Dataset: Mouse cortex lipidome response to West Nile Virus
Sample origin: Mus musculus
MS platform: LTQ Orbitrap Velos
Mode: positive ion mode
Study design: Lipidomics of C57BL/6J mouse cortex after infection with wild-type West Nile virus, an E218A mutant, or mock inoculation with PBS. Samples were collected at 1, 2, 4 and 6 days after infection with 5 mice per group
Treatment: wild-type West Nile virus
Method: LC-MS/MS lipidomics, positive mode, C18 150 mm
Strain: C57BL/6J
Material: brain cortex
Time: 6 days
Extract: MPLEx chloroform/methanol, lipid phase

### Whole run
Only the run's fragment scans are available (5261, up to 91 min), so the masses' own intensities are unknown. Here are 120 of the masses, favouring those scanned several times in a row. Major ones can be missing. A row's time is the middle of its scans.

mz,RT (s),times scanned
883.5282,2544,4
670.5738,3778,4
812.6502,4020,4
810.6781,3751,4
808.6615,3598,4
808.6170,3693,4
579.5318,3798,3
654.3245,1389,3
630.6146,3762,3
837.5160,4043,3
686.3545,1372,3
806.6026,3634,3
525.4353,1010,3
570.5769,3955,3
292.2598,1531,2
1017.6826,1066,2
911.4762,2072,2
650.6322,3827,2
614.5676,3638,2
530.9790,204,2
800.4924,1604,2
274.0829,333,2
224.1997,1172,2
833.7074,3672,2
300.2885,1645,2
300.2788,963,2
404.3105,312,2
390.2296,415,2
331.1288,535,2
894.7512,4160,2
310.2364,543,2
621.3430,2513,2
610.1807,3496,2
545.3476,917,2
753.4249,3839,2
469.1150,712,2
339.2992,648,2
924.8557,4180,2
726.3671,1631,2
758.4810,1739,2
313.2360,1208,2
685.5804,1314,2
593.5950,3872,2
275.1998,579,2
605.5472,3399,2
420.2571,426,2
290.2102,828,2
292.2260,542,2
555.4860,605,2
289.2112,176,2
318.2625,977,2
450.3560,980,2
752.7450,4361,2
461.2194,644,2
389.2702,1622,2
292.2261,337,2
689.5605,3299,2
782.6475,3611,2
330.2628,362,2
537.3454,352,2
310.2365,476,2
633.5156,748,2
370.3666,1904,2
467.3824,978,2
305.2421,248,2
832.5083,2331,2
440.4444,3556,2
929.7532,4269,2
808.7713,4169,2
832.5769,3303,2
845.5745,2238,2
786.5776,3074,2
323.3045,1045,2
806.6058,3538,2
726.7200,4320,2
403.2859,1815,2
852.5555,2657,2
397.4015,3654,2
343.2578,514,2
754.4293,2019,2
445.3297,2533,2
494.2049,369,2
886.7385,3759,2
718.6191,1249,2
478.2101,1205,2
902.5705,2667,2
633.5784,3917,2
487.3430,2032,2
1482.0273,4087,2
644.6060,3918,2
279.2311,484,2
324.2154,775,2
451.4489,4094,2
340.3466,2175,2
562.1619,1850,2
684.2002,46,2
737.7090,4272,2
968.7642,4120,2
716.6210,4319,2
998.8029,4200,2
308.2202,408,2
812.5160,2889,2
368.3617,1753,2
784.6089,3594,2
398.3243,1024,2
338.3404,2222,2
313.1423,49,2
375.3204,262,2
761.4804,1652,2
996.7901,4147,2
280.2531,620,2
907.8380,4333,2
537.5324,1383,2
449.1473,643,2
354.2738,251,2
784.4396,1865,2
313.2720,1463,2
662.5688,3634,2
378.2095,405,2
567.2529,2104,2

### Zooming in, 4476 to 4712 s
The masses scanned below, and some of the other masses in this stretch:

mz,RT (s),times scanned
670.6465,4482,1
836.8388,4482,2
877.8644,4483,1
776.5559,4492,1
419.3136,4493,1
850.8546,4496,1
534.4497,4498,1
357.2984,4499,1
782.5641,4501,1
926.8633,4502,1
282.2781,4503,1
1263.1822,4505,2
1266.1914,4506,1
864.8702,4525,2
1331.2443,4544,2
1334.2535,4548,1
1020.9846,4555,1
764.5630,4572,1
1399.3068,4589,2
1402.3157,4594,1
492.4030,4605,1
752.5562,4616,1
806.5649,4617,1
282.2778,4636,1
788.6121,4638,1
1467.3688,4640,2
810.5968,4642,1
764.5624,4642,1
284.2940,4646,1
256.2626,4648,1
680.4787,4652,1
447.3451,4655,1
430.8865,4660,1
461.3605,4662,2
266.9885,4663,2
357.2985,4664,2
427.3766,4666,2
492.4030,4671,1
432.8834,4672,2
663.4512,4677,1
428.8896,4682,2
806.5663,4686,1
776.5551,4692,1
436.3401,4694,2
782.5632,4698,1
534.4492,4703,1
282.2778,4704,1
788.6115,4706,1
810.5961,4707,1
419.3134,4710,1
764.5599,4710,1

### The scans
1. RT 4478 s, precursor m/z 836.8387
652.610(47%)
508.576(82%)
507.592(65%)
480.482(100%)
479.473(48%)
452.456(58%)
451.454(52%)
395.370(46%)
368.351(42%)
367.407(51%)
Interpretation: Ion formula probably C54H110NO4+. This scan alone may not settle the call.

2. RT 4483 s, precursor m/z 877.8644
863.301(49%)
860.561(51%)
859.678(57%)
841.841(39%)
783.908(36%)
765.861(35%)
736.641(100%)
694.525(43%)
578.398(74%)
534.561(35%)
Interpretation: Ion formula probably C56H113N2O4+. This ion alone may not settle the call.

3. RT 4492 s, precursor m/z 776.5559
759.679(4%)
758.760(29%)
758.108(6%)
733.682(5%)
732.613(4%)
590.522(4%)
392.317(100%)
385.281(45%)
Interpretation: Tentatively the lipid PE 40:5 (C45H80NO8P, [M+H-H2O]+).
Fragment ions: m/z 392.317 C24H42NO3+

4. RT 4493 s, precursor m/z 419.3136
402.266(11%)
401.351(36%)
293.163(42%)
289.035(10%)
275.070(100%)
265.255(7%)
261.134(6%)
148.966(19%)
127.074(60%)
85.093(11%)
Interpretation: Ion formula probably C26H43O4+. Some main peaks are unassigned, so the spectrum may be mixed.

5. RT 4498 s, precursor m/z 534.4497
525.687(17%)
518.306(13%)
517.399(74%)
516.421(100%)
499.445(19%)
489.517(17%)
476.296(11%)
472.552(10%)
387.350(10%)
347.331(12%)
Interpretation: Ion formula probably C33H60NO4+. This scan alone may not settle the call.

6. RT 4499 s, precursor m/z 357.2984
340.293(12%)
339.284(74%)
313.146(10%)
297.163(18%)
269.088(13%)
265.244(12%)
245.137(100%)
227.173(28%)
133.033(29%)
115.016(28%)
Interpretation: Ion formula probably C21H41O4+. Some main peaks are unassigned, so the spectrum may be mixed.

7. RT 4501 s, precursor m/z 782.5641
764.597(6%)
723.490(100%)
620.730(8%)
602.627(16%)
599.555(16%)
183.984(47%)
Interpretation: Ion formula probably C44H81NO8P+. This scan alone may not settle the call.

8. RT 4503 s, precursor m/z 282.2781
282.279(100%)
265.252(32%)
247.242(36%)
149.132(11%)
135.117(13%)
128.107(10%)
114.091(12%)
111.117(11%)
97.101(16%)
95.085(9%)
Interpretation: Tentatively the lipid FA 18:1 amide (C18H35NO, [M+H]+).
Fragment ions: m/z 282.279 C18H36NO+ (precursor); m/z 265.252 C18H33O+ (NH3 lost); m/z 247.242 C18H31+ (H2O + NH3 lost); m/z 149.132 C11H17+; m/z 135.117 C10H15+; m/z 128.107 C7H14NO+; m/z 114.091 C6H12NO+; m/z 111.117 C8H15+; m/z 97.101 C7H13+; m/z 95.085 C7H11+

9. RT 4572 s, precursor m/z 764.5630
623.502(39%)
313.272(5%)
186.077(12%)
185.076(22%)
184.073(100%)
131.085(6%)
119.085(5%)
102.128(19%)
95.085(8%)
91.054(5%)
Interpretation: Fragments with one fitting formula: 131.085 C10H11+, 102.128 C6H16N+, 95.085 C7H11+, 91.054 C7H7+.

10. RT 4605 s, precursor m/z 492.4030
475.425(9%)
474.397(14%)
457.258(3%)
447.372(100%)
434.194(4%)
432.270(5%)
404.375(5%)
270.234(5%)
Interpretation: Candidate ion formulas, none certain: C30H54NO4+, score 0.27.

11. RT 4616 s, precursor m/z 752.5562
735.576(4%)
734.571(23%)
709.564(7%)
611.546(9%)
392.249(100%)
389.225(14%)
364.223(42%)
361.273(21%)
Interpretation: Ion formula probably C43H79NO7P+.
Fragment ions: m/z 364.223 C17H35NO5P+; m/z 361.273 C23H37O3+

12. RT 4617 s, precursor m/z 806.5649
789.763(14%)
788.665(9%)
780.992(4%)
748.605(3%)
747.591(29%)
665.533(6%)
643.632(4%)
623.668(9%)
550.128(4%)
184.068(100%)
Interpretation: Ion formula probably C46H81NO8P+. Some main peaks are unassigned, so the spectrum may be mixed.

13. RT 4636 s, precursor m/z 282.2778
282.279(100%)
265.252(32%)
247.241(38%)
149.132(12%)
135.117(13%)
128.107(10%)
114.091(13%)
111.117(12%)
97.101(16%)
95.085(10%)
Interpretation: Tentatively the lipid FA 18:1 amide (C18H35NO, [M+H]+).
Fragment ions: m/z 282.279 C18H36NO+ (precursor); m/z 265.252 C18H33O+ (NH3 lost); m/z 247.241 C18H31+ (H2O + NH3 lost); m/z 149.132 C11H17+; m/z 135.117 C10H15+; m/z 128.107 C7H14NO+; m/z 114.091 C6H12NO+; m/z 111.117 C8H15+; m/z 97.101 C7H13+; m/z 95.085 C7H11+

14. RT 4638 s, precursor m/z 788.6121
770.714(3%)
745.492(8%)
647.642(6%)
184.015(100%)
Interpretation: Ion formula probably C44H87NO8P+. Likely class: Glycerophospholipids.
Fragment ions: m/z 184.015 C7H7NO3P+

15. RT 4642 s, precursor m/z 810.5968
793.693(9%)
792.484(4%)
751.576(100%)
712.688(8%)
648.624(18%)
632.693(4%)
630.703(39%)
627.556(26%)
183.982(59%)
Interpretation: Ion formula probably C46H85NO8P+. Some main peaks are unassigned, so the spectrum may be mixed.

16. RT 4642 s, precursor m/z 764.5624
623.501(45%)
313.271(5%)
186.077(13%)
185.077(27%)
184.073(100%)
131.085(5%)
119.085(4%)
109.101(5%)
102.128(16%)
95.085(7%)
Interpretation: Fragments with one fitting formula: 109.101 C8H13+, 102.128 C6H16N+, 95.085 C7H11+.

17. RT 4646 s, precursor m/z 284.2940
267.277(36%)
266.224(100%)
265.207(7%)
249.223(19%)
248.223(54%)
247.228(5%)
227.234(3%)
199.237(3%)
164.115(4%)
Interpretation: Ion formula probably C18H38NO+. Some main peaks are unassigned, so the spectrum may be mixed.

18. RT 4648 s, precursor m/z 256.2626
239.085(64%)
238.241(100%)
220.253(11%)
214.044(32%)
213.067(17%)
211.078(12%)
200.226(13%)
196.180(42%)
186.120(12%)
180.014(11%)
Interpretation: Ion formula probably C16H34NO+. Some main peaks are unassigned, so the spectrum may be mixed.

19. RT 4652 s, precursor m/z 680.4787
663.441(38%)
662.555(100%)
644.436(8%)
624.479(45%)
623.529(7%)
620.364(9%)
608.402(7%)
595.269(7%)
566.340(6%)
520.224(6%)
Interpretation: Ion formula probably C42H67NO4P+. This ion alone may not settle the call. Some main peaks are unassigned, so the spectrum may be mixed.

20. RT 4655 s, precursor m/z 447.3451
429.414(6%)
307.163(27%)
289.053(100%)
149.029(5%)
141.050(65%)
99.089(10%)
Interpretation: Ion formula probably C28H47O4+. This scan alone may not settle the call. Some main peaks are unassigned, so the spectrum may be mixed.

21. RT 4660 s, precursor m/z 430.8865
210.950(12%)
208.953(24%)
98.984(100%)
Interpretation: Reads as inorganic or metal-containing ion.

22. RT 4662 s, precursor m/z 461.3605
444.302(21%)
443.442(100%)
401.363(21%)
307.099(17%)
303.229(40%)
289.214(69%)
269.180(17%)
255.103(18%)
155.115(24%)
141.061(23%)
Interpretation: Ion formula probably C29H49O4+. Some main peaks are unassigned, so the spectrum may be mixed.

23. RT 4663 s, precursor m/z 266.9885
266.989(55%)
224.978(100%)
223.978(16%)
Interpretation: Reads as inorganic or metal-containing ion.

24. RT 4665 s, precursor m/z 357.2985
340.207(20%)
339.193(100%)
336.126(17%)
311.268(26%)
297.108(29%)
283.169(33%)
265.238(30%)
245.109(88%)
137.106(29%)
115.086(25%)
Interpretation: Composition C21H41O4+; not identified further. This scan alone may not settle the call. Some main peaks are unassigned, so the spectrum may be mixed.

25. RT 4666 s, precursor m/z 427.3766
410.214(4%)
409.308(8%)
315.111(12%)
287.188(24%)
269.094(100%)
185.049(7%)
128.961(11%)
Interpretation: Composition C26H51O4+; not identified further. This scan alone may not settle the call. Some main peaks are unassigned, so the spectrum may be mixed.

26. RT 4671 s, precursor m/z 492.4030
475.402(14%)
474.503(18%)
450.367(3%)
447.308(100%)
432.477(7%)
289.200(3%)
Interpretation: Ion formula probably C30H54NO4+. This scan alone may not settle the call. Some main peaks are unassigned, so the spectrum may be mixed.

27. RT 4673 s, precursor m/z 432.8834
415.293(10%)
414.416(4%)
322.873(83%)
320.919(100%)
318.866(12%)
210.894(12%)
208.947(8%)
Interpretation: Reads as inorganic or metal-containing ion.

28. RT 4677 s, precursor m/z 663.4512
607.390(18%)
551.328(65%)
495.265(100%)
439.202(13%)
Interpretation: [M+H]+ of C42H63O4P, probably Tris(2,4-di-tert-butylphenyl)phosphate, CC(C)(C)c1ccc(OP(=O)(Oc2ccc(C(C)(C)C)cc2C(C)(C)C)Oc2ccc(C(C)(C)C)cc2C(C)(C)C)c(C(C)(C)C)c1. Likely class: Organic phosphoric acids and derivatives.
Candidates for C42H63O4P [M+H]+, with the chance of each: Tris(2,4-di-tert-butylphenyl)phosphate, CC(C)(C)c1ccc(OP(=O)(Oc2ccc(C(C)(C)C)cc2C(C)(C)C)Oc2ccc(C(C)(C)C)cc2C(C)(C)C)c(C(C)(C)C)c1 (0.80); tris(3,5-ditert-butylphenyl) phosphate, CC(C)(C)c1cc(OP(=O)(Oc2cc(C(C)(C)C)cc(C(C)(C)C)c2)Oc2cc(C(C)(C)C)cc(C(C)(C)C)c2)cc(C(C)(C)C)c1 (0.04); other (0.16)
Fragment ions: m/z 607.390 C38H56O4P+ (C4H8 lost); m/z 551.328 C34H48O4P+; m/z 495.265 C30H40O4P+; m/z 439.202 C26H32O4P+

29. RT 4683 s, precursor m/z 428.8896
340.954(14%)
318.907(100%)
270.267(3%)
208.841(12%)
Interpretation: Composition C9H16Cl6O4P+; not identified further. This scan alone may not settle the call. Some main peaks are unassigned, so the spectrum may be mixed.

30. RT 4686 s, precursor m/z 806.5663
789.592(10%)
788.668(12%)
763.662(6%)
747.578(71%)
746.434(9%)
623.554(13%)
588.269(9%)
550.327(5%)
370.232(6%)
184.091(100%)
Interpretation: Ion formula probably C46H81NO8P+. This scan alone may not settle the call.

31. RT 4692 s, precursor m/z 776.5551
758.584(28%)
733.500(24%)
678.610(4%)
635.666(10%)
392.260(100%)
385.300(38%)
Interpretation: Ion formula probably C45H79NO7P+.

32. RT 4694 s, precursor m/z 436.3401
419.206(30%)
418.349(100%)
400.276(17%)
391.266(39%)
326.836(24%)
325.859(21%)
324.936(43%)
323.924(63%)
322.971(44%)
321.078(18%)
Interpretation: Ion formula probably C26H46NO4+. Some main peaks are unassigned, so the spectrum may be mixed.

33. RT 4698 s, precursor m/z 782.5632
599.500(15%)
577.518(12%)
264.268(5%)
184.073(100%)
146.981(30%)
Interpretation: Ion formula probably C42H82NNaO8P+.
Fragment ions: m/z 264.268 C18H34N+; m/z 146.981 C2H5NaO4P+

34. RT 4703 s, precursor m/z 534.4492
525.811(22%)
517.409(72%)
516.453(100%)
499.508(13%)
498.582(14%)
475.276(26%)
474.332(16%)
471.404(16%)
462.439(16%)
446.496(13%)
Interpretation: Ion formula probably C33H60NO4+. Some main peaks are unassigned, so the spectrum may be mixed.

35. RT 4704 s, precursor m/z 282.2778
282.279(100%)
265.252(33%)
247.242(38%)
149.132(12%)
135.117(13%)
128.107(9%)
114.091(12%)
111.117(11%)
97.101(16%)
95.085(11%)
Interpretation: Tentatively the lipid FA 18:1 amide (C18H35NO, [M+H]+).
Fragment ions: m/z 282.279 C18H36NO+ (precursor); m/z 265.252 C18H33O+ (NH3 lost); m/z 247.242 C18H31+ (H2O + NH3 lost); m/z 149.132 C11H17+; m/z 135.117 C10H15+; m/z 128.107 C7H14NO+; m/z 114.091 C6H12NO+; m/z 111.117 C8H15+; m/z 97.101 C7H13+; m/z 95.085 C7H11+

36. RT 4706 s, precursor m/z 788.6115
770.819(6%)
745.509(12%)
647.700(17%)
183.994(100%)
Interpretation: Ion formula probably C44H87NO8P+.

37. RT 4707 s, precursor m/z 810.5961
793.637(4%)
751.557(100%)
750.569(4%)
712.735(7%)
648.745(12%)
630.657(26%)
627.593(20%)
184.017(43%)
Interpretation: Ion formula probably C46H85NO8P+.

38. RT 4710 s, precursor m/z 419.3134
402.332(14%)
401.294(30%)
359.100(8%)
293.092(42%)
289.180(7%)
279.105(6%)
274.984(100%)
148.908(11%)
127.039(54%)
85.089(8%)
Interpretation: Ion formula probably C26H43O4+. Some main peaks are unassigned, so the spectrum may be mixed.

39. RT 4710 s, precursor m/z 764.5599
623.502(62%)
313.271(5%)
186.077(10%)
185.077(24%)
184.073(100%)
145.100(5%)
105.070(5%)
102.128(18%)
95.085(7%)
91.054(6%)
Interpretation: ether phosphatidylcholine; PC O-36:6; C44H78NO7P; [M+H]+.
Fragment ions: m/z 184.073 C5H15NO4P+; m/z 145.100 C11H13+; m/z 105.070 C8H9+; m/z 102.128 C6H16N+; m/z 95.085 C7H11+; m/z 91.054 C7H7+

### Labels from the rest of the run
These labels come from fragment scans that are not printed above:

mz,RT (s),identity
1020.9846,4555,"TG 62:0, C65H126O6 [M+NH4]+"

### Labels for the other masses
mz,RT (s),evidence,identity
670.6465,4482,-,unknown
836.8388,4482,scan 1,tentatively C54H110NO4+
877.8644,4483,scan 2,tentatively C56H113N2O4+
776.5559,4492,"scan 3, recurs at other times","tentatively PE 40:5, C45H80NO8P [M+H-H2O]+ (perhaps background, or a peak's tail)"
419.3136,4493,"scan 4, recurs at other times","tentatively C26H43O4+ (the spectrum may be mixed) (perhaps background, or a peak's tail)"
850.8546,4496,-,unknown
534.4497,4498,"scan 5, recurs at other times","tentatively C33H60NO4+ (perhaps background, or a peak's tail)"
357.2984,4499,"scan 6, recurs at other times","tentatively C21H41O4+ (the spectrum may be mixed) (perhaps background, or a peak's tail)"
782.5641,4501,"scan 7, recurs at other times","tentatively C44H81NO8P+ (perhaps background, or a peak's tail)"
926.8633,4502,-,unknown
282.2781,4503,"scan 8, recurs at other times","tentatively FA 18:1 amide, C18H35NO [M+H]+, usually a lab contaminant (perhaps background, or a peak's tail)"
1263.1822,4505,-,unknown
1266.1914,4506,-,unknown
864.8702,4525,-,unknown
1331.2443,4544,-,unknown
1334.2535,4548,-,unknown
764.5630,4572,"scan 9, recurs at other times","unknown (perhaps background, or a peak's tail)"
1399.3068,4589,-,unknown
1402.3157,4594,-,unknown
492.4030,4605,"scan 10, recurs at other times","unknown (perhaps background, or a peak's tail)"
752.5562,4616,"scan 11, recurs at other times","tentatively C43H79NO7P+ (perhaps background, or a peak's tail)"
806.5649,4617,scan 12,tentatively C46H81NO8P+ (the spectrum may be mixed)
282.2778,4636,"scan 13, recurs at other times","tentatively FA 18:1 amide, C18H35NO [M+H]+, usually a lab contaminant (perhaps background, or a peak's tail)"
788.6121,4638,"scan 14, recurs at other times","tentatively C44H87NO8P+ (perhaps background, or a peak's tail)"
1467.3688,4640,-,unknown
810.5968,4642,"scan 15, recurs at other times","tentatively C46H85NO8P+ (the spectrum may be mixed) (perhaps background, or a peak's tail)"
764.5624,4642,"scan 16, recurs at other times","unknown (perhaps background, or a peak's tail)"
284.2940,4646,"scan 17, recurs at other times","tentatively C18H38NO+ (the spectrum may be mixed) (perhaps background, or a peak's tail)"
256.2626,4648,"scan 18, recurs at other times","tentatively C16H34NO+ (the spectrum may be mixed) (perhaps background, or a peak's tail)"
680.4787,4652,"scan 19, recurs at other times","tentatively C42H67NO4P+ (the spectrum may be mixed) (perhaps background, or a peak's tail)"
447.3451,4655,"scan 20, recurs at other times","tentatively C28H47O4+ (the spectrum may be mixed) (perhaps background, or a peak's tail)"
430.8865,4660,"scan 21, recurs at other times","probably an inorganic or metal-containing ion (perhaps background, or a peak's tail)"
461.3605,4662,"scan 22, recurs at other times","tentatively C29H49O4+ (the spectrum may be mixed) (perhaps background, or a peak's tail)"
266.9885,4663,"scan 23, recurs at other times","probably an inorganic or metal-containing ion (perhaps background, or a peak's tail)"
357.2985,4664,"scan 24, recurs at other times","probably C21H41O4+ (the spectrum may be mixed) (perhaps background, or a peak's tail)"
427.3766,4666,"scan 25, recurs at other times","probably C26H51O4+ (the spectrum may be mixed) (perhaps background, or a peak's tail)"
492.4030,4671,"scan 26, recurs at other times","tentatively C30H54NO4+ (the spectrum may be mixed) (perhaps background, or a peak's tail)"
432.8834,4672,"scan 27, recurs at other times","probably an inorganic or metal-containing ion (perhaps background, or a peak's tail)"
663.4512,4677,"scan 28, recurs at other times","likely Tris(2,4-di-tert-butylphenyl)phosphate, C42H63O4P [M+H]+, usually a lab contaminant (perhaps background, or a peak's tail)"
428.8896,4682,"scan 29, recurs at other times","probably C9H16Cl6O4P+ (the spectrum may be mixed) (perhaps background, or a peak's tail)"
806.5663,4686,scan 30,tentatively C46H81NO8P+
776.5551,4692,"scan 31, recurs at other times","tentatively C45H79NO7P+ (perhaps background, or a peak's tail)"
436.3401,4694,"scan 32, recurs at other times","tentatively C26H46NO4+ (the spectrum may be mixed) (perhaps background, or a peak's tail)"
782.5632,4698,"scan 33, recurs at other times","tentatively C42H82NNaO8P+ (perhaps background, or a peak's tail)"
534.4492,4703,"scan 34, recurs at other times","tentatively C33H60NO4+ (the spectrum may be mixed) (perhaps background, or a peak's tail)"
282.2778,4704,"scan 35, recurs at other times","tentatively FA 18:1 amide, C18H35NO [M+H]+, usually a lab contaminant (perhaps background, or a peak's tail)"
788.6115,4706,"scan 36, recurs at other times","tentatively C44H87NO8P+ (perhaps background, or a peak's tail)"
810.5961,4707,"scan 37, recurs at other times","tentatively C46H85NO8P+ (perhaps background, or a peak's tail)"
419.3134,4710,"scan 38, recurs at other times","tentatively C26H43O4+ (the spectrum may be mixed) (perhaps background, or a peak's tail)"
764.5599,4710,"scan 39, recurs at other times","PC O-36:6, C44H78NO7P [M+H]+ (perhaps background, or a peak's tail)"